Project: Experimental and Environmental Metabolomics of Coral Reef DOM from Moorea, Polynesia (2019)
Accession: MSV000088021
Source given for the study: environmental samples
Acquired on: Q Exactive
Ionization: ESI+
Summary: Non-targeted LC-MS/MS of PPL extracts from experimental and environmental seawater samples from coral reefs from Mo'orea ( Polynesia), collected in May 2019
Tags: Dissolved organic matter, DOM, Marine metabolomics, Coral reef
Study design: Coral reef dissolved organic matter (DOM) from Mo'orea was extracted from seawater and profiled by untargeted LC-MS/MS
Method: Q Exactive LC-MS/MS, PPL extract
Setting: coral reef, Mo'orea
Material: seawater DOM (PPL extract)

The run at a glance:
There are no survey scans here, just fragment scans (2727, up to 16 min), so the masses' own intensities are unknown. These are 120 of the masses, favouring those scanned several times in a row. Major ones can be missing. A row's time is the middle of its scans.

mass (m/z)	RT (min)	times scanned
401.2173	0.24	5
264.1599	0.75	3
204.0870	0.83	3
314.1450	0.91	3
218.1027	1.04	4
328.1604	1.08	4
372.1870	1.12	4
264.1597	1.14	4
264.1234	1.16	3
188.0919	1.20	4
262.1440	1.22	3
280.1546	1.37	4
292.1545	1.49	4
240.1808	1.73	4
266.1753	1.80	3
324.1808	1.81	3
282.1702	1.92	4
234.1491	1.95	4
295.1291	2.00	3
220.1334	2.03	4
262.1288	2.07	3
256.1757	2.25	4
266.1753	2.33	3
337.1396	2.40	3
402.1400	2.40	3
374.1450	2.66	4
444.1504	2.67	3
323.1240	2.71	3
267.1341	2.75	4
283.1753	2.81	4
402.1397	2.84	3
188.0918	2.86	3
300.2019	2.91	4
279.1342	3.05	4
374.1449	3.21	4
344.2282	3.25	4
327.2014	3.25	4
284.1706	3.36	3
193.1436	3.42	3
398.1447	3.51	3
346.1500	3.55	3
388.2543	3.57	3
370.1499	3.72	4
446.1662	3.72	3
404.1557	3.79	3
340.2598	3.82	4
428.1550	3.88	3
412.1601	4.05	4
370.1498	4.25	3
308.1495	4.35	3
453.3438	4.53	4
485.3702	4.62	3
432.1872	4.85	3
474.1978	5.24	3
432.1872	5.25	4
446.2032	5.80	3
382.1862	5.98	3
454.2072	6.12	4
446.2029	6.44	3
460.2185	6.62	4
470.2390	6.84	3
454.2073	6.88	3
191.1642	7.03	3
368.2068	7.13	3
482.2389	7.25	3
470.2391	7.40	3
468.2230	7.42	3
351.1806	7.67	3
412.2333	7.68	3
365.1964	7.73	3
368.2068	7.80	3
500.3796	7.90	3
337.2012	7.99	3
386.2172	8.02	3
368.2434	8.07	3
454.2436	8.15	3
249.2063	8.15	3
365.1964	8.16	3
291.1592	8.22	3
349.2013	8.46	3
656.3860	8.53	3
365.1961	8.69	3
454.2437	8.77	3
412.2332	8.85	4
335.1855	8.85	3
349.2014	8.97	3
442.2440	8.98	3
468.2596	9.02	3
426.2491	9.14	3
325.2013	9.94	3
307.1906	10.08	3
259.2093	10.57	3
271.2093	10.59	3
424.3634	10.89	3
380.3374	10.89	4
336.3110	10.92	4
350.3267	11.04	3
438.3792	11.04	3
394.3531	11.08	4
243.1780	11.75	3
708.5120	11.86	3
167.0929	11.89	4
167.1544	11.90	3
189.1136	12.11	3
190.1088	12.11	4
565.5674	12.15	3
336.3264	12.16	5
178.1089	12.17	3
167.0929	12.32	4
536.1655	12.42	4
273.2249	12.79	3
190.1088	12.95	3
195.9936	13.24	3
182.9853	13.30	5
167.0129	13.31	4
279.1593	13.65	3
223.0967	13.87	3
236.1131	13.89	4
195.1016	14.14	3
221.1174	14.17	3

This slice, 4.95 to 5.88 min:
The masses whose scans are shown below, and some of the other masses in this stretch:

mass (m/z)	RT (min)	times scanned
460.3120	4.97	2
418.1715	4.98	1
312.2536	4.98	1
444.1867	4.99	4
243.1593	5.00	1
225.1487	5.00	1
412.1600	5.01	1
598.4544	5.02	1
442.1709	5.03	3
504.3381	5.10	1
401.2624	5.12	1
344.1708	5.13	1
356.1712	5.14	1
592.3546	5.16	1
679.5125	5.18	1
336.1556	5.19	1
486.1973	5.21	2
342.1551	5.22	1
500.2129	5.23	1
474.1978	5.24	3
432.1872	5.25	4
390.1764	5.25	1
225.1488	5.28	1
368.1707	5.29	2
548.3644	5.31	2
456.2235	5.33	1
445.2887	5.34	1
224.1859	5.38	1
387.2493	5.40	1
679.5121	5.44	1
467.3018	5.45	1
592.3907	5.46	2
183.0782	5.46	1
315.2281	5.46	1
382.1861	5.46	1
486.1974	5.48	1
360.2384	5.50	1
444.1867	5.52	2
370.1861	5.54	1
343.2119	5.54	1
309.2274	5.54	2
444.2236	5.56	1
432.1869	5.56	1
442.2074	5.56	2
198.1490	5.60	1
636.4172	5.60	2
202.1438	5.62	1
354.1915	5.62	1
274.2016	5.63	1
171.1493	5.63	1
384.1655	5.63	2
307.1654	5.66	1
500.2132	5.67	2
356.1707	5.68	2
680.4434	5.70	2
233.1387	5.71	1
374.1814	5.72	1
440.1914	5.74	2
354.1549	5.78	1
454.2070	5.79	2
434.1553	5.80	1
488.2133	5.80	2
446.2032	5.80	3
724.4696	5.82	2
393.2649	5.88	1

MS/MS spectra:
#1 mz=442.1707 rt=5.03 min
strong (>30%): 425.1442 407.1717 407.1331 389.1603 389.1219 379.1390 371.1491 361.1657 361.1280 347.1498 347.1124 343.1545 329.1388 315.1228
Neutral losses: NH3 to 425.1442, H2O + NH3 to 407.1331.

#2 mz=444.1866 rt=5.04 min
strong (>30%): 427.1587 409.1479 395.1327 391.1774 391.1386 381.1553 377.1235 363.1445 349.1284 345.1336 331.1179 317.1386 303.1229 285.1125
Likely formula C20H26O10 ([M+NH4]+, ion C20H30NO10+). Estimated probability 0.99.
Peak assignments:
- 395.1327 C19H23O9+
- 391.1386 C20H23O8+ loss of 2 H2O + NH3
- 381.1553 C19H25O8+ loss of CH5NO2
- 377.1235 C19H21O8+
- 363.1445 C19H23O7+
- 349.1284 C18H21O7+
- 345.1336 C19H21O6+
- 331.1179 C18H19O6+
- 317.1386 C18H21O5+
- 303.1229 C17H19O5+
- 285.1125 C17H17O4+

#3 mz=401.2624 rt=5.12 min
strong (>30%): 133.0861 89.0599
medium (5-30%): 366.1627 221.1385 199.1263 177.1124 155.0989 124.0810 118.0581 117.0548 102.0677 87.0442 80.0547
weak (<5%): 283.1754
By mass alone: 133.0861 C6H13O3+, 117.0548 C5H9O3+, 89.0599 C4H9O2+, 87.0442 C4H7O2+.

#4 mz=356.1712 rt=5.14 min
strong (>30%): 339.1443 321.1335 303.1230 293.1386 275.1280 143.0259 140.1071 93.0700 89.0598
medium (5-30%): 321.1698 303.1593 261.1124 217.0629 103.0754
Candidate ion formulas, none certain: C17H26NO7+ 0.82. If C17H26NO7+: assigned ions: 339.1443 C17H23O7+, 321.1335 C17H21O6+, 303.1230 C17H19O5+, 293.1386 C16H21O5+, 275.1280 C16H19O4+, 261.1124 C15H17O4+, 103.0754 C5H11O2+, 93.0700 C7H9+, 89.0598 C4H9O2+. Neutral losses: NH3 to 339.1443, H2O + NH3 to 321.1335.

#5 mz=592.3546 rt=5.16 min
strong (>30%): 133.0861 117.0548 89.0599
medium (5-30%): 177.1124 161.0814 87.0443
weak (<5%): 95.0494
Likely COC(=O)COCCOCCOCCOCCOCCOCCOCCOCCOCCOCCOCCO (C25H50O14, [M+NH4]+). Estimated probability 0.72. Class: Carboxylic acids and derivatives.
Peak assignments:
- 177.1124 C8H17O4+ from *CCOCCOCCOCCO
- 161.0814 C7H13O4+
- 133.0861 C6H13O3+ from *CCOCCOCCO
- 117.0548 C5H9O3+
- 89.0599 C4H9O2+ from *CCOCCO
- 87.0443 C4H7O2+
Ranked candidates for C25H50O14 [M+NH4]+:
- COC(=O)COCCOCCOCCOCCOCCOCCOCCOCCOCCOCCOCCO 0.72
- other 0.28

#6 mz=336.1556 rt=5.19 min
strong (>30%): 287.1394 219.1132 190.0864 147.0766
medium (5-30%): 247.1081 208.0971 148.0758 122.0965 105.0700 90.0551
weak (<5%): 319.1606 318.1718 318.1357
Likely formula C16H21N3O5 ([M+H]+, ion C16H22N3O5+). Estimated probability 0.78.
Peak assignments:
- 247.1081 C13H15N2O3+ loss of C3H7NO2
- 219.1132 C12H15N2O2+ loss of C4H7NO3
- 208.0971 C11H14NO3+ loss of C5H8N2O2
- 190.0864 C11H12NO2+ loss of C5H10N2O3
- 148.0758 C9H10NO+ loss of C7H12N2O4
- 147.0766 C5H11N2O3+ loss of C11H11NO2
- 122.0965 C8H12N+
- 105.0700 C8H9+
- 90.0551 C3H8NO2+

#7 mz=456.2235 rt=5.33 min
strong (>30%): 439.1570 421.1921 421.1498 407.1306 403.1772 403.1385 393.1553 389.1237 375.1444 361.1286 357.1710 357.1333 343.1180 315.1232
Likely formula C22H30O9 ([M+NH4]+, ion C22H34NO9+).

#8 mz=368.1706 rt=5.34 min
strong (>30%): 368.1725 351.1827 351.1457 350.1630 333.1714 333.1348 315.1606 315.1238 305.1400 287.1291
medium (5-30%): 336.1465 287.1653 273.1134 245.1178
Likely formula C18H22O7 ([M+NH4]+, ion C18H26NO7+).

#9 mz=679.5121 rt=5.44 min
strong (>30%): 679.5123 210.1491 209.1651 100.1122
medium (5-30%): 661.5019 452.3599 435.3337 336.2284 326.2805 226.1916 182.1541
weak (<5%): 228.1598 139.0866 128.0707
[M+H]+ of C36H66N6O6; a weak lead is O=C1CCCCC(=O)NCCCCCCNC(=O)CCCCC(=O)NCCCCCCNC(=O)CCCCC(=O)NCCCCCCN1 or something close to it. Estimated probability 0.51. Class: Lactams.
Peak assignments:
- 679.5123 precursor
- 661.5019 C36H65N6O5+ loss of H2O
- 452.3599 C24H46N5O3+
- 435.3337 C24H43N4O3+
- 336.2284 C18H30N3O3+
- 326.2805 C18H36N3O2+
- 228.1598 C12H22NO3+
- 226.1916 C12H24N3O+
- 210.1491 C12H20NO2+
- 209.1651 C12H21N2O+
- 182.1541 C11H20NO+
- 139.0866 C7H11N2O+
- 128.0707 C6H10NO2+
- 100.1122 C6H14N+
Ranked candidates for C36H66N6O6 [M+H]+:
- O=C1CCCCC(=O)NCCCCCCNC(=O)CCCCC(=O)NCCCCCCNC(=O)CCCCC(=O)NCCCCCCN1 0.35
- other 0.65

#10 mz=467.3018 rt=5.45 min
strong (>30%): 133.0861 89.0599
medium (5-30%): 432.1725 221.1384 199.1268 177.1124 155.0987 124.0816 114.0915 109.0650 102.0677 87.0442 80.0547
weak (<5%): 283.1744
By mass alone: 133.0861 C6H13O3+, 114.0915 C6H12NO+, 109.0650 C7H9O+, 89.0599 C4H9O2+, 87.0442 C4H7O2+.

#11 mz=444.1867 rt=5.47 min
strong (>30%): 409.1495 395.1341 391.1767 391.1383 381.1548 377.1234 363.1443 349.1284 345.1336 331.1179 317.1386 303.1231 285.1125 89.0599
Likely formula C20H26O10 ([M+NH4]+, ion C20H30NO10+). Estimated probability 0.96.
Peak assignments:
- 409.1495 C20H25O9+ loss of H2O + NH3
- 395.1341 C19H23O9+
- 391.1383 C20H23O8+ loss of 2 H2O + NH3
- 381.1548 C19H25O8+ loss of CH5NO2
- 377.1234 C19H21O8+
- 363.1443 C19H23O7+
- 349.1284 C18H21O7+
- 345.1336 C19H21O6+
- 331.1179 C18H19O6+
- 317.1386 C18H21O5+
- 303.1231 C17H19O5+
- 285.1125 C17H17O4+
- 89.0599 C4H9O2+

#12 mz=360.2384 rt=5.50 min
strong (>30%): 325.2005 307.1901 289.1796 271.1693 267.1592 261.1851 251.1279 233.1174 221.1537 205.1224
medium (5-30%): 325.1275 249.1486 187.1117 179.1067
Likely formula C18H30O6 ([M+NH4]+, ion C18H34NO6+). Estimated probability 0.99.
Peak assignments:
- 325.2005 C18H29O5+ loss of H2O + NH3
- 307.1901 C18H27O4+ loss of 2 H2O + NH3
- 289.1796 C18H25O3+
- 271.1693 C18H23O2+
- 267.1592 C15H23O4+
- 261.1851 C17H25O2+
- 249.1486 C15H21O3+
- 187.1117 C13H15O+
- 179.1067 C11H15O2+

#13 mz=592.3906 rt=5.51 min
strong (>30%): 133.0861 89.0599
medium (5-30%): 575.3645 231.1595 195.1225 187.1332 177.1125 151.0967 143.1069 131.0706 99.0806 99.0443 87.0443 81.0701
Likely formula C26H54O13 ([M+NH4]+, ion C26H58NO13+). Estimated probability 0.98. Class: Organooxygen compounds.
Peak assignments:
- 575.3645 C26H55O13+ loss of NH3
- 231.1595 C12H23O4+
- 195.1225 C8H19O5+
- 187.1332 C10H19O3+
- 177.1125 C8H17O4+
- 151.0967 C6H15O4+
- 143.1069 C8H15O2+
- 133.0861 C6H13O3+
- 131.0706 C6H11O3+
- 99.0806 C6H11O+
- 99.0443 C5H7O2+
- 89.0599 C4H9O2+
- 87.0443 C4H7O2+
- 81.0701 C6H9+

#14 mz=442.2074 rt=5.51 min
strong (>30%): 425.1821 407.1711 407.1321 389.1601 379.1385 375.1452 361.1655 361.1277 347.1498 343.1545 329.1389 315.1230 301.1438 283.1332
Likely formula C21H28O9 ([M+NH4]+, ion C21H32NO9+). Estimated probability 0.98.
Peak assignments:
- 425.1821 C21H29O9+ loss of NH3
- 407.1711 C21H27O8+ loss of H2O + NH3
- 389.1601 C21H25O7+ loss of 2 H2O + NH3
- 379.1385 C19H23O8+
- 375.1452 C20H23O7+
- 361.1655 C20H25O6+
- 361.1277 C19H21O7+
- 347.1498 C19H23O6+
- 343.1545 C20H23O5+
- 329.1389 C19H21O5+
- 315.1230 C18H19O5+
- 301.1438 C18H21O4+
- 283.1332 C18H19O3+

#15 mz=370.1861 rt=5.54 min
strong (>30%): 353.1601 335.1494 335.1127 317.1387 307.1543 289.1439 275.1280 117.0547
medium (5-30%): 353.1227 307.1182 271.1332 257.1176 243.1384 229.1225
Likely formula C18H24O7 ([M+NH4]+, ion C18H28NO7+). Estimated probability 0.98.
Peak assignments:
- 353.1601 C18H25O7+ loss of NH3
- 335.1494 C18H23O6+ loss of H2O + NH3
- 317.1387 C18H21O5+ loss of 2 H2O + NH3
- 307.1543 C17H23O5+ loss of CH5NO2
- 307.1182 C16H19O6+
- 289.1439 C17H21O4+
- 275.1280 C16H19O4+
- 271.1332 C17H19O3+
- 257.1176 C16H17O3+
- 243.1384 C16H19O2+
- 229.1225 C15H17O2+
- 117.0547 C5H9O3+

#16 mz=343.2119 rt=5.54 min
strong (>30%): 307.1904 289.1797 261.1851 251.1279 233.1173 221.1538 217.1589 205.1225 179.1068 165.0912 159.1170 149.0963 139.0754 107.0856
Comes out with scan 12, and the two masses fit one molecule, C18H30O6, as [M+NH4]+ there and [M+H]+ here. That would make the ion C18H31O6+.
Peak assignments:
- 307.1904 C18H27O4+ loss of 2 H2O
- 289.1797 C18H25O3+ loss of 3 H2O
- 261.1851 C17H25O2+
- 221.1538 C14H21O2+ loss of C4H10O4
- 217.1589 C15H21O+
- 179.1068 C11H15O2+ loss of C7H16O4
- 165.0912 C10H13O2+ loss of C8H18O4
- 159.1170 C12H15+
- 149.0963 C10H13O+ loss of C8H18O5
- 139.0754 C8H11O2+
- 107.0856 C8H11+

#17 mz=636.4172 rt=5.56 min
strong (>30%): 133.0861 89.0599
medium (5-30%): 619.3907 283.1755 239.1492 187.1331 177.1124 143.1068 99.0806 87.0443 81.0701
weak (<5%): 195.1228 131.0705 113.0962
Likely formula C28H58O14 ([M+NH4]+, ion C28H62NO14+). Estimated probability 0.99.
Peak assignments:
- 619.3907 C28H59O14+ loss of NH3
- 283.1755 C12H27O7+
- 239.1492 C10H23O6+
- 187.1331 C10H19O3+
- 177.1124 C8H17O4+
- 143.1068 C8H15O2+
- 133.0861 C6H13O3+
- 131.0705 C6H11O3+
- 99.0806 C6H11O+
- 89.0599 C4H9O2+
- 87.0443 C4H7O2+
- 81.0701 C6H9+

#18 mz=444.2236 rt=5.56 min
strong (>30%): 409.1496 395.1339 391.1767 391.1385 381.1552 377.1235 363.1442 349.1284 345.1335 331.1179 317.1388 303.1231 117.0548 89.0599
Likely formula C21H30O9 ([M+NH4]+, ion C21H34NO9+). Estimated probability 0.90.
Peak assignments:
- 391.1767 C21H27O7+ loss of 2 H2O + NH3
- 381.1552 C19H25O8+
- 363.1442 C19H23O7+
- 349.1284 C18H21O7+
- 345.1335 C19H21O6+
- 331.1179 C18H19O6+
- 317.1388 C18H21O5+
- 117.0548 C5H9O3+
- 89.0599 C4H9O2+

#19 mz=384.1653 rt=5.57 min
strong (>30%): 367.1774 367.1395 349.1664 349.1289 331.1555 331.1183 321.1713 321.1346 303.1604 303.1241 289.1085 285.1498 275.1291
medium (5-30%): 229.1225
Likely formula C18H22O8 ([M+NH4]+, ion C18H26NO8+). Estimated probability 0.99.
Peak assignments:
- 367.1395 C18H23O8+ loss of NH3
- 349.1289 C18H21O7+ loss of H2O + NH3
- 331.1183 C18H19O6+ loss of 2 H2O + NH3
- 321.1346 C17H21O6+ loss of CH5NO2
- 303.1241 C17H19O5+
- 229.1225 C15H17O2+ loss of C3H9NO6

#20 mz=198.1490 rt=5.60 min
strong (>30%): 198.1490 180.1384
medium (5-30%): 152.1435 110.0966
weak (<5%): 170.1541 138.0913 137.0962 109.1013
Ion formula C11H20NO2+; adduct and structure open. Estimated probability 1.00.
Peak assignments:
- 198.1490 precursor
- 180.1384 C11H18NO+ loss of H2O
- 170.1541 C10H20NO+ loss of CO
- 152.1435 C10H18N+ loss of CH2O2
- 138.0913 C8H12NO+ loss of C3H8O
- 110.0966 C7H12N+ loss of C4H8O2
- 109.1013 C8H13+ loss of C3H7NO2

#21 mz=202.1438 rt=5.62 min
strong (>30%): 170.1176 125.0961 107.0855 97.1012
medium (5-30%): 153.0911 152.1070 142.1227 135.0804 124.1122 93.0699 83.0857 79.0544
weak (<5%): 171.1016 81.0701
Ion formula C10H20NO3+; adduct and structure open. Estimated probability 1.00. Class: Fatty Acyls.
Peak assignments:
- 171.1016 C9H15O3+ loss of CH5N
- 170.1176 C9H16NO2+ loss of CH4O
- 153.0911 C9H13O2+
- 152.1070 C9H14NO+
- 142.1227 C8H16NO+ loss of C2H4O2
- 135.0804 C9H11O+
- 125.0961 C8H13O+ loss of C2H7NO2
- 124.1122 C8H14N+ loss of C2H6O3
- 107.0855 C8H11+
- 97.1012 C7H13+ loss of C3H7NO3
- 93.0699 C7H9+
- 83.0857 C6H11+ loss of C4H9NO3
- 79.0544 C6H7+

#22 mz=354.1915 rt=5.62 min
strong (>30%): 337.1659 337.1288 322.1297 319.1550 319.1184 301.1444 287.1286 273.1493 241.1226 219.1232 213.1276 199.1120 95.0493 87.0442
Likely formula C18H24O6 ([M+NH4]+, ion C18H28NO6+). Estimated probability 0.99.
Peak assignments:
- 337.1659 C18H25O6+ loss of NH3
- 319.1550 C18H23O5+ loss of H2O + NH3
- 301.1444 C18H21O4+ loss of 2 H2O + NH3
- 287.1286 C17H19O4+
- 273.1493 C17H21O3+
- 241.1226 C16H17O2+
- 219.1232 C10H19O5+ loss of C8H9NO
- 213.1276 C15H17O+
- 95.0493 C6H7O+
- 87.0442 C4H7O2+
Ranked candidates for C18H24O6 [M+NH4]+:
- COC(=O)C1CCC23CCC(C(C)(C=CC=O)OC2=O)C3(O)CC1 0.06
- COC1OC(=O)C=C2C3(C)CCCC(C)(C(C)=O)C3C(O)C3OC213 0.05
- other 0.89

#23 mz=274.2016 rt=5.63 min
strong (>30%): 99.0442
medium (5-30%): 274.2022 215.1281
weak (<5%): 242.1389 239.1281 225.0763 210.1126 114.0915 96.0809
Ion formula C14H28NO4+; adduct and structure open. Estimated probability 0.96.
Peak assignments:
- 274.2022 precursor
- 215.1281 C11H19O4+ loss of C3H9N
- 99.0442 C5H7O2+ loss of C9H21NO2

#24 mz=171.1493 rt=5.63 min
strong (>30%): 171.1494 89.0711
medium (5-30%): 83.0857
Likely formula C9H18N2O ([M+H]+, ion C9H19N2O+). Estimated probability 0.93.
Peak assignments:
- 171.1494 precursor
- 89.0711 C3H9N2O+ loss of C6H10
- 83.0857 C6H11+ loss of C3H8N2O
Ranked candidates for C9H18N2O [M+H]+:
- 2-amino-N-cyclohexylpropanamide, CC(N)C(=O)NC1CCCCC1 0.08
- 2-(methylamino)-N-(1-methylcyclopentyl)acetamide, CNCC(=O)NC1(C)CCCC1 0.04
- 1-Cyclohexyl-3-ethylurea, CCNC(=O)NC1CCCCC1 0.04
- other 0.84

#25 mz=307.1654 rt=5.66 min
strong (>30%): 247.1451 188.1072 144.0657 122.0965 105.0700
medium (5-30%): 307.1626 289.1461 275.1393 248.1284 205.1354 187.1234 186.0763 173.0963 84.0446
Likely formula C16H22N2O4 ([M+H]+, ion C16H23N2O4+). Estimated probability 0.94. Class: Carboxylic acids and derivatives.
Peak assignments:
- 307.1626 precursor
- 275.1393 C15H19N2O3+ loss of CH4O
- 248.1284 C14H18NO3+ loss of C2H5NO
- 247.1451 C14H19N2O2+ loss of C2H4O2
- 188.1072 C12H14NO+ loss of C4H9NO3
- 187.1234 C12H15N2+ loss of C4H8O4
- 186.0763 C8H12NO4+ loss of C8H11N
- 173.0963 C12H13O+ loss of C4H10N2O3
- 144.0657 C6H10NO3+ loss of C10H13NO
- 122.0965 C8H12N+ loss of C8H11NO4
- 105.0700 C8H9+
- 84.0446 C4H6NO+
Ranked candidates for C16H22N2O4 [M+H]+:
- COC(=O)C(CCC(=O)NCCc1ccccc1)NC(C)=O (in silico) 0.21
- other 0.79

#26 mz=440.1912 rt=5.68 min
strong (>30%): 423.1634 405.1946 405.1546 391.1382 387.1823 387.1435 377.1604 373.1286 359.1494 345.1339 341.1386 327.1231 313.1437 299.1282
Likely formula C21H26O9 ([M+NH4]+, ion C21H30NO9+). Estimated probability 0.98.
Peak assignments:
- 405.1546 C21H25O8+ loss of H2O + NH3
- 391.1382 C20H23O8+
- 387.1435 C21H23O7+ loss of 2 H2O + NH3
- 377.1604 C20H25O7+ loss of CH5NO2
- 373.1286 C20H21O7+
- 359.1494 C20H23O6+
- 345.1339 C19H21O6+
- 341.1386 C20H21O5+
- 327.1231 C19H19O5+
- 313.1437 C19H21O4+
- 299.1282 C18H19O4+

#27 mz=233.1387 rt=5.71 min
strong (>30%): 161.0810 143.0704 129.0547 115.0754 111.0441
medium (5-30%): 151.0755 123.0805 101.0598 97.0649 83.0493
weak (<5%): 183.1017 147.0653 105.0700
Likely formula C11H20O5 ([M+H]+, ion C11H21O5+). Estimated probability 0.99. Class: Hydroxy acids and derivatives.
Peak assignments:
- 183.1017 C10H15O3+
- 161.0810 C7H13O4+ loss of C4H8O
- 151.0755 C9H11O2+
- 147.0653 C6H11O4+ loss of C5H10O
- 143.0704 C7H11O3+ loss of C4H10O2
- 129.0547 C6H9O3+ loss of C5H12O2
- 123.0805 C8H11O+
- 115.0754 C6H11O2+ loss of C5H10O3
- 111.0441 C6H7O2+
- 101.0598 C5H9O2+ loss of C6H12O3
- 97.0649 C6H9O+ loss of C5H12O4
- 83.0493 C5H7O+ loss of C6H14O4
Ranked candidates for C11H20O5 [M+H]+:
- 6-O-(4-hydroxybutyl) 1-O-methyl hexanedioate, COC(=O)CCCCC(=O)OCCCCO 0.15
- 7-(4-hydroxybutoxy)-7-oxoheptanoic acid, O=C(O)CCCCCC(=O)OCCCCO 0.09
- 7-(3-hydroxybutoxy)-7-oxoheptanoic acid, CC(O)CCOC(=O)CCCCCC(=O)O 0.04
- other 0.72

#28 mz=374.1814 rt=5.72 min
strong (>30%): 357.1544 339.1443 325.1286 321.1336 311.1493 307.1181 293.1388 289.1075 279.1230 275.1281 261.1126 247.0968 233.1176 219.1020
Likely formula C17H24O8 ([M+NH4]+, ion C17H28NO8+). Estimated probability 0.98.
Peak assignments:
- 357.1544 C17H25O8+ loss of NH3
- 339.1443 C17H23O7+ loss of H2O + NH3
- 325.1286 C16H21O7+
- 321.1336 C17H21O6+ loss of 2 H2O + NH3
- 311.1493 C16H23O6+ loss of CH5NO2
- 307.1181 C16H19O6+
- 293.1388 C16H21O5+
- 289.1075 C16H17O5+
- 279.1230 C15H19O5+
- 275.1281 C16H19O4+
- 261.1126 C15H17O4+
- 247.0968 C14H15O4+
- 233.1176 C14H17O3+

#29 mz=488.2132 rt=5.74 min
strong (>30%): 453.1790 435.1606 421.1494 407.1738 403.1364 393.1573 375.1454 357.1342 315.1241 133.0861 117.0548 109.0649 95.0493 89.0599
Likely formula C22H30O11 ([M+NH4]+, ion C22H34NO11+). Estimated probability 0.92.
Peak assignments:
- 421.1494 C21H25O9+
- 375.1454 C20H23O7+
- 357.1342 C20H21O6+
- 133.0861 C6H13O3+
- 117.0548 C5H9O3+
- 109.0649 C7H9O+
- 95.0493 C6H7O+
- 89.0599 C4H9O2+

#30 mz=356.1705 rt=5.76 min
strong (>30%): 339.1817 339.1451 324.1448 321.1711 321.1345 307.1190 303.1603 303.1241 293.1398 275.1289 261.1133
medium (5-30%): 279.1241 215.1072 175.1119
Ion formula C17H26NO7+; adduct and structure open. Estimated probability 1.00.
Peak assignments:
- 339.1451 C17H23O7+ loss of NH3
- 324.1448 C16H22NO6+ loss of CH4O
- 321.1345 C17H21O6+ loss of H2O + NH3
- 307.1190 C16H19O6+
- 303.1241 C17H19O5+ loss of 2 H2O + NH3
- 275.1289 C16H19O4+
- 261.1133 C15H17O4+
- 215.1072 C14H15O2+
- 175.1119 C12H15O+ loss of C5H11NO6

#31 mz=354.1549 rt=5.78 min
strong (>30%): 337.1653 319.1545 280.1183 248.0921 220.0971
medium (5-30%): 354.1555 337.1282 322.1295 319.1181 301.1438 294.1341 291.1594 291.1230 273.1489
Ion formula C17H24NO7+; adduct and structure open. Estimated probability 0.95.
Peak assignments:
- 354.1555 precursor
- 337.1282 C17H21O7+ loss of NH3
- 322.1295 C16H20NO6+ loss of CH4O
- 319.1181 C17H19O6+ loss of H2O + NH3
- 294.1341 C15H20NO5+ loss of C2H4O2
- 291.1230 C16H19O5+ loss of CH5NO2
- 280.1183 C14H18NO5+ loss of C3H6O2
- 248.0921 C13H14NO4+ loss of C4H10O3
- 220.0971 C12H14NO3+ loss of C5H10O4

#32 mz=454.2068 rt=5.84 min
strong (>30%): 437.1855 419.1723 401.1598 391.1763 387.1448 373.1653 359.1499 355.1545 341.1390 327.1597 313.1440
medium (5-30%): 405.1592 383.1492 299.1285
Ion formula C22H32NO9+; adduct and structure open. Estimated probability 1.00.
Peak assignments:
- 401.1598 C22H25O7+ loss of 2 H2O + NH3
- 391.1763 C21H27O7+ loss of CH5NO2
- 387.1448 C21H23O7+
- 383.1492 C22H23O6+
- 373.1653 C21H25O6+
- 359.1499 C20H23O6+
- 355.1545 C21H23O5+
- 341.1390 C20H21O5+
- 327.1597 C20H23O4+
- 313.1440 C19H21O4+

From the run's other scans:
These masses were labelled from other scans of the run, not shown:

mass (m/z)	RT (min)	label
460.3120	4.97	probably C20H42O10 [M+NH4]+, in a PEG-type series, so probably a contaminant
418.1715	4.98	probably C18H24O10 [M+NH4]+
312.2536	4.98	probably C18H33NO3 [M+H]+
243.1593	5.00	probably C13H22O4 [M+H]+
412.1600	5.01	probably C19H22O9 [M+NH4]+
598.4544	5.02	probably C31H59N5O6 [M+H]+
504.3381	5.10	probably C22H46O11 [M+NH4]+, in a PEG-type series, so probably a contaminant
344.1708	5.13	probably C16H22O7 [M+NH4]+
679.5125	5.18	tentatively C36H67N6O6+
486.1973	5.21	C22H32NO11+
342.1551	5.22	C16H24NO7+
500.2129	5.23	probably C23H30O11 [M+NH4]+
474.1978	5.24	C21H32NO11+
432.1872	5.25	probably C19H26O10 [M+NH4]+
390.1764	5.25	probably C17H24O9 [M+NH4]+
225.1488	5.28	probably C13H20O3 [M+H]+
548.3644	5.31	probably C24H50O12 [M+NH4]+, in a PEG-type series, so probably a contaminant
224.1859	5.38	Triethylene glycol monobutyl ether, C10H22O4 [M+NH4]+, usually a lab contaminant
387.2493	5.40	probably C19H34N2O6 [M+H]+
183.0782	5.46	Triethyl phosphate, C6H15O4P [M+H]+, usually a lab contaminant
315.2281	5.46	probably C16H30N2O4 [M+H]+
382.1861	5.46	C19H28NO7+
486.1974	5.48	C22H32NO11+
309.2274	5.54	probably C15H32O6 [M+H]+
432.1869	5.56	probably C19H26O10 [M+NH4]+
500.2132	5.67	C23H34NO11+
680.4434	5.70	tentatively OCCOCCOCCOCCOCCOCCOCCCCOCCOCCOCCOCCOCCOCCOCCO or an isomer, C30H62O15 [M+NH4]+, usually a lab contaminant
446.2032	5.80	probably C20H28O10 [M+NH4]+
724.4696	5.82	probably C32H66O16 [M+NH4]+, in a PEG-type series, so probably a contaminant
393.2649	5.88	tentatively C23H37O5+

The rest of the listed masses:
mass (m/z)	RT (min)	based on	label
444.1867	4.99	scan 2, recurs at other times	probably C20H26O10 [M+NH4]+ (perhaps background, or a peak's tail)
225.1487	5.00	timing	probably [M+H-H2O]+ of the molecule that gives 243.1593 (C13H22O4)
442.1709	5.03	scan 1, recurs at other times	unlabelled (perhaps background, or a peak's tail)
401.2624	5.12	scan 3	unlabelled
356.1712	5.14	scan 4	unlabelled
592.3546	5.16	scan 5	likely COC(=O)COCCOCCOCCOCCOCCOCCOCCOCCOCCOCCOCCO, C25H50O14 [M+NH4]+, usually a lab contaminant
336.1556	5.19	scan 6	probably C16H21N3O5 [M+H]+
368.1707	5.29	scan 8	probably C18H22O7 [M+NH4]+
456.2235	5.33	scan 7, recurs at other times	probably C22H30O9 [M+NH4]+ (perhaps background, or a peak's tail)
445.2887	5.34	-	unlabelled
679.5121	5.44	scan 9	tentatively O=C1CCCCC(=O)NCCCCCCNC(=O)CCCCC(=O)NCCCCCCNC(=O)CCCCC(=O)NCCCCCCN1 or an isomer, C36H66N6O6 [M+H]+, usually a lab contaminant
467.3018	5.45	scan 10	unlabelled
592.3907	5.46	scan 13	probably C26H54O13 [M+NH4]+, in a PEG-type series, so probably a contaminant
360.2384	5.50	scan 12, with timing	probably [M+NH4]+ of the molecule that gives 343.2119 (C18H30O6)
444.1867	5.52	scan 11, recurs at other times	probably C20H26O10 [M+NH4]+ (perhaps background, or a peak's tail)
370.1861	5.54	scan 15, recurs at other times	probably C18H24O7 [M+NH4]+ (perhaps background, or a peak's tail)
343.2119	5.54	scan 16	probably C18H30O6 [M+H]+
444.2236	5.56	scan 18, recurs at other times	probably C21H30O9 [M+NH4]+ (perhaps background, or a peak's tail)
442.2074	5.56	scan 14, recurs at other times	probably C21H28O9 [M+NH4]+ (perhaps background, or a peak's tail)
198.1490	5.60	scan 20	C11H20NO2+
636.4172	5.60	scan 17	probably C28H58O14 [M+NH4]+, in a PEG-type series, so probably a contaminant
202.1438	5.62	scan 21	C10H20NO3+
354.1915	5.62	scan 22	probably C18H24O6 [M+NH4]+
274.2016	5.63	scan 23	C14H28NO4+
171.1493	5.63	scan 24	probably C9H18N2O [M+H]+
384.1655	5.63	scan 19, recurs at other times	probably C18H22O8 [M+NH4]+ (perhaps background, or a peak's tail)
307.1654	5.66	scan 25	probably C16H22N2O4 [M+H]+
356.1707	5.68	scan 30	C17H26NO7+
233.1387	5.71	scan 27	probably C11H20O5 [M+H]+
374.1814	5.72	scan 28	probably C17H24O8 [M+NH4]+
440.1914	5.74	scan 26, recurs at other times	probably C21H26O9 [M+NH4]+ (perhaps background, or a peak's tail)
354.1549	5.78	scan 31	C17H24NO7+
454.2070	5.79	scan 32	C22H32NO9+
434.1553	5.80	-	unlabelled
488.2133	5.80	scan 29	probably C22H30O11 [M+NH4]+

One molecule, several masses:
- At 5.00 min, 2 masses probably come from one molecule, C13H22O4: 243.1593 [M+H]+ and 225.1487 [M+H-H2O]+.
- At 5.54 min, 2 masses probably come from one molecule, C18H30O6: 343.2119 [M+H]+ and 360.2384 [M+NH4]+.